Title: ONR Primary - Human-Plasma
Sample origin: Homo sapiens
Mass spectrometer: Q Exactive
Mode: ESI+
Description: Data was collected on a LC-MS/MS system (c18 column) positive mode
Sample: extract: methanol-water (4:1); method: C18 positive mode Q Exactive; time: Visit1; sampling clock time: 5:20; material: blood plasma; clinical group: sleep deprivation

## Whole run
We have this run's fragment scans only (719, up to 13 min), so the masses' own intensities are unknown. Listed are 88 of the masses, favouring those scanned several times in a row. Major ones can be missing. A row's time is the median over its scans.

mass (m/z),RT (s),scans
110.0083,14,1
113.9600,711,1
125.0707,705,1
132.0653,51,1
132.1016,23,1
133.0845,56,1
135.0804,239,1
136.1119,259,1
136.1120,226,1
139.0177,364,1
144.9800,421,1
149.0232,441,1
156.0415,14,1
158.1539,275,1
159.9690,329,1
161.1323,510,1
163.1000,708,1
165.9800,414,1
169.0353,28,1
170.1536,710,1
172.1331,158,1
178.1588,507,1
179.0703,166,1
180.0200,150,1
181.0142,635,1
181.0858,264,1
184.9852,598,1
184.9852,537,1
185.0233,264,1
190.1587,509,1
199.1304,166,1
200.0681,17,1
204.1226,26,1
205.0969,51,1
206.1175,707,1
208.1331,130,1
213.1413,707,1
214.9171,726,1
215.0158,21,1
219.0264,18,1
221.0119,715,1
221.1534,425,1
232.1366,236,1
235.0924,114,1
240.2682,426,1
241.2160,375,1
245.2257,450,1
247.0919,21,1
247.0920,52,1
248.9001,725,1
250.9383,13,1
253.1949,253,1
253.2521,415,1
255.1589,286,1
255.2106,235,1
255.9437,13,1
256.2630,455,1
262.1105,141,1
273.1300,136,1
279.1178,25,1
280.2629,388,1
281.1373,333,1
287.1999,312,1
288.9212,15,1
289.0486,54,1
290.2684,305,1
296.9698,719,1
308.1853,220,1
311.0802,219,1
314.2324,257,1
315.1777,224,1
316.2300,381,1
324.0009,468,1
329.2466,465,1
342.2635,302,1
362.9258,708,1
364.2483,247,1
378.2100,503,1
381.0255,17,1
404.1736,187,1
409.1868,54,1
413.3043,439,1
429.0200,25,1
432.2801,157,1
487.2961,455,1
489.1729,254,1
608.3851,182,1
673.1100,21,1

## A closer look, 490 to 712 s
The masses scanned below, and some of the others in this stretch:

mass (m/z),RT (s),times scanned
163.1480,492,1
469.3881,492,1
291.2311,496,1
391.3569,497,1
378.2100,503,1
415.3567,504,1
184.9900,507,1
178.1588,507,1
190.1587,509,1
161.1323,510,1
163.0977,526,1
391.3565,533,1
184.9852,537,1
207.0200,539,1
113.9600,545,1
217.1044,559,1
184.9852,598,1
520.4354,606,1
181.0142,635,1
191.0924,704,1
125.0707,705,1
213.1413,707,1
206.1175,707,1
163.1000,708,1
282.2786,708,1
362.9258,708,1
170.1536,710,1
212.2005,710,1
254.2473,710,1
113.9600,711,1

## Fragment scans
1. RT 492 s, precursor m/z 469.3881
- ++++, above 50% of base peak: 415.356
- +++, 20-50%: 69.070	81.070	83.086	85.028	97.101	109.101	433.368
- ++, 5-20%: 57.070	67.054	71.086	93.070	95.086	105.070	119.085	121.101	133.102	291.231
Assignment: Formula C28H52O5 ([M+H]+), rings plus double bonds: 3. No structure assigned.
Annotated peaks: 57.070: C4H9+ | 67.054: C5H7+ | 69.070: C5H9+ | 71.086: C5H11+ | 81.070: C6H9+ | 83.086: C6H11+ | 85.028: C4H5O2+ | 93.070: C7H9+ | 95.086: C7H11+ | 97.101: C7H13+ | 105.070: C8H9+ | 109.101: C8H13+ | 119.085: C9H11+ | 121.101: C9H13+ | 133.102: C10H13+ | 415.356: C28H47O2+ loss of 3 H2O | 433.368: C28H49O3+ loss of 2 H2O

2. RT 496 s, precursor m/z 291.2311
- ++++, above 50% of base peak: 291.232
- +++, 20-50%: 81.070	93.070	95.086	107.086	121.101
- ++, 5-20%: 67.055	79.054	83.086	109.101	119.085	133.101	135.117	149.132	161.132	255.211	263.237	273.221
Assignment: Ion formula C19H31O2+; adduct and structure open.
Annotated peaks: 67.055: C5H7+ | 79.054: C6H7+ | 81.070: C6H9+ | 83.086: C6H11+ | 93.070: C7H9+ loss of C12H22O2 | 95.086: C7H11+ loss of C12H20O2 | 107.086: C8H11+ loss of C11H20O2 | 109.101: C8H13+ loss of C11H18O2 | 119.085: C9H11+ loss of C10H20O2 | 121.101: C9H13+ loss of C10H18O2 | 133.101: C10H13+ loss of C9H18O2 | 135.117: C10H15+ loss of C9H16O2 | 149.132: C11H17+ loss of C8H14O2 | 161.132: C12H17+ loss of C7H14O2 | 255.211: C19H27+ loss of 2 H2O | 263.237: C18H31O+ loss of CO | 273.221: C19H29O+ loss of H2O | 291.232: C19H31O2+ precursor

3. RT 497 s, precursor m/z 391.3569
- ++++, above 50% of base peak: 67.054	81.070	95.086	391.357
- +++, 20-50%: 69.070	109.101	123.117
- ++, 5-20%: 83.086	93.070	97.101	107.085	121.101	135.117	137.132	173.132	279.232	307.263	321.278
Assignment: Ion formula C26H47O2+; adduct and structure open. Class: Fatty Acyls.
Annotated peaks: 67.054: C5H7+ | 69.070: C5H9+ | 81.070: C6H9+ | 83.086: C6H11+ | 93.070: C7H9+ | 95.086: C7H11+ | 97.101: C7H13+ | 107.085: C8H11+ | 109.101: C8H13+ | 121.101: C9H13+ | 123.117: C9H15+ | 135.117: C10H15+ | 137.132: C10H17+ | 173.132: C13H17+ | 279.232: C18H31O2+ loss of C8H16 | 307.263: C20H35O2+ loss of C6H12 | 321.278: C21H37O2+ loss of C5H10 | 391.357: C26H47O2+ precursor

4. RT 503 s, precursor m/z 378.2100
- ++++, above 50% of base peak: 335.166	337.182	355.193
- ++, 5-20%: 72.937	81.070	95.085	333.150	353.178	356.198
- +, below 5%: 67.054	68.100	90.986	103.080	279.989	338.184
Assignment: Fragments with one fitting formula: 95.085 C7H11+, 81.070 C6H9+.

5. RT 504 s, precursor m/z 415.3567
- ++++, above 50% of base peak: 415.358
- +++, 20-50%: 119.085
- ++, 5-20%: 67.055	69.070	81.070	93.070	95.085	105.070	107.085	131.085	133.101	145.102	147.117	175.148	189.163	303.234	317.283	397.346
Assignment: Ion formula C28H47O2+; adduct and structure open.
Annotated peaks: 67.055: C5H7+ | 69.070: C5H9+ | 81.070: C6H9+ | 93.070: C7H9+ | 95.085: C7H11+ | 105.070: C8H9+ | 107.085: C8H11+ | 119.085: C9H11+ | 131.085: C10H11+ | 133.101: C10H13+ | 145.102: C11H13+ | 147.117: C11H15+ | 175.148: C13H19+ | 189.163: C14H21+ | 317.283: C22H37O+ loss of C6H10O | 397.346: C28H45O+ loss of H2O | 415.358: C28H47O2+ precursor

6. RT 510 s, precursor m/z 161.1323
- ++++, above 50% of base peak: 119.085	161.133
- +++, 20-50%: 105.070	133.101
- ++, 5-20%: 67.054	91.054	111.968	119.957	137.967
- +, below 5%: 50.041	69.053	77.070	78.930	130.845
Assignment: Ion formula C12H17+; adduct and structure open.
Chance of each structure for C12H18O [M+H-H2O]+: 0.06 CC1(C)C2CC=C(C3(O)CC3)C1C2 | 0.06 2-ethenyl-6-ethylidenebicyclo[2.2.2]octan-2-ol, C=CC1(O)CC2CCC1C(=CC)C2 | 0.88 none of these
Annotated peaks: 67.054: C5H7+ loss of C7H10 | 91.054: C7H7+ loss of C5H10 | 105.070: C8H9+ loss of C4H8 | 119.085: C9H11+ loss of C3H6 | 133.101: C10H13+ loss of C2H4 | 161.133: C12H17+ precursor

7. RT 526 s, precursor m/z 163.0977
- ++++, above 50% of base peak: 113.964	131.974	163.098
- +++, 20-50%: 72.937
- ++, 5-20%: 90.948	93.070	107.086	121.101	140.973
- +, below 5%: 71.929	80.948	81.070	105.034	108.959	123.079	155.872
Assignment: Ion formula probably C8H11N4+. This spectrum alone may not be enough to confirm it. Some main peaks are unassigned, so the spectrum may be mixed.

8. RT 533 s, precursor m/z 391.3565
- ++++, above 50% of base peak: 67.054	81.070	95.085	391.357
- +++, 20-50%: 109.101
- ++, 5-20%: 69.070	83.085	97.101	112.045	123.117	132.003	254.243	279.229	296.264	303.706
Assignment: C26H47O2+; most likely C26H46O2 as [M+H]+. No structure assigned. Class: Fatty Acyls.
Annotated peaks: 67.054: C5H7+ | 69.070: C5H9+ | 81.070: C6H9+ | 83.085: C6H11+ | 95.085: C7H11+ | 97.101: C7H13+ | 109.101: C8H13+ | 123.117: C9H15+ | 391.357: C26H47O2+ precursor

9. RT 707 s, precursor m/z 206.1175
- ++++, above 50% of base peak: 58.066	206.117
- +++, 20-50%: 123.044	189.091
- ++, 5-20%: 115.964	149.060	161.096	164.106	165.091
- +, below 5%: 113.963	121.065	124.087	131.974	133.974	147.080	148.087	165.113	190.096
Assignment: Ion formula C12H16NO2+; adduct and structure open.
Annotated peaks: 58.066: C3H8N+ loss of C9H8O2 | 121.065: C8H9O+ loss of C4H7NO | 123.044: C7H7O2+ loss of C5H9N | 147.080: C10H11O+ loss of C2H5NO | 149.060: C9H9O2+ loss of C3H7N | 161.096: C11H13O+ loss of CH3NO | 164.106: C10H14NO+ loss of C2H2O | 165.091: C10H13O2+ loss of C2H3N | 189.091: C12H13O2+ loss of NH3 | 206.117: C12H16NO2+ precursor

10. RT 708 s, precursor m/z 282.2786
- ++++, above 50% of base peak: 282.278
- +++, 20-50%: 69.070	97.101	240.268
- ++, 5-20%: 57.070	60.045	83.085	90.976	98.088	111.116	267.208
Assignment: Ion formula C18H36NO+; adduct and structure open.
Annotated peaks: 57.070: C4H9+ | 60.045: C2H6NO+ | 69.070: C5H9+ | 83.085: C6H11+ loss of C12H25NO | 97.101: C7H13+ loss of C11H23NO | 111.116: C8H15+ loss of C10H21NO | 240.268: C16H34N+ loss of C2H2O | 282.278: C18H36NO+ precursor

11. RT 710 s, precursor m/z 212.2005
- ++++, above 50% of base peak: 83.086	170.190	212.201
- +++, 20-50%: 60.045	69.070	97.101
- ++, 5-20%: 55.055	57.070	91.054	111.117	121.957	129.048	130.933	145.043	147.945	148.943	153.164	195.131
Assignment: Ion formula C13H26NO+; adduct and structure open.
Annotated peaks: 55.055: C4H7+ loss of C9H19NO | 57.070: C4H9+ loss of C9H17NO | 60.045: C2H6NO+ loss of C11H20 | 69.070: C5H9+ loss of C8H17NO | 83.086: C6H11+ loss of C7H15NO | 91.054: C7H7+ | 97.101: C7H13+ loss of C6H13NO | 111.117: C8H15+ loss of C5H11NO | 153.164: C11H21+ loss of C2H5NO | 170.190: C11H24N+ loss of C2H2O | 212.201: C13H26NO+ precursor

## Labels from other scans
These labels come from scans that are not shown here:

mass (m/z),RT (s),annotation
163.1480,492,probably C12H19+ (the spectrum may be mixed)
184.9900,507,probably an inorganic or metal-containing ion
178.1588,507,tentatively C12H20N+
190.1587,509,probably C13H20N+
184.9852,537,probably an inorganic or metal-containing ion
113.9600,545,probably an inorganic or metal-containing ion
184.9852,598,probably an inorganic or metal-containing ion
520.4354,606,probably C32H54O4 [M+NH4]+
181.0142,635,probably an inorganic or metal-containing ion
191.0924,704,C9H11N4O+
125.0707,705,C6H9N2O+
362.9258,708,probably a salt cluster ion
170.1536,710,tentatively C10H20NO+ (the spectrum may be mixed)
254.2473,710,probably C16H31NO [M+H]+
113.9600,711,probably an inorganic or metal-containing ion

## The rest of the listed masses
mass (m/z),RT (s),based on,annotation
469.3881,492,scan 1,probably C28H52O5 [M+H]+
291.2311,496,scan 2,C19H31O2+
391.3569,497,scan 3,C26H47O2+
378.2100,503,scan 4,unassigned
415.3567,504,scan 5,C28H47O2+
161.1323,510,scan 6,C12H17+
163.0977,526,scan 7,tentatively C8H11N4+ (the spectrum may be mixed)
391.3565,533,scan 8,probably C26H46O2 [M+H]+
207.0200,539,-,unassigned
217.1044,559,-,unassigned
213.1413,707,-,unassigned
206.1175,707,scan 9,C12H16NO2+
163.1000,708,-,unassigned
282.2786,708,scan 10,C18H36NO+
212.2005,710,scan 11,C13H26NO+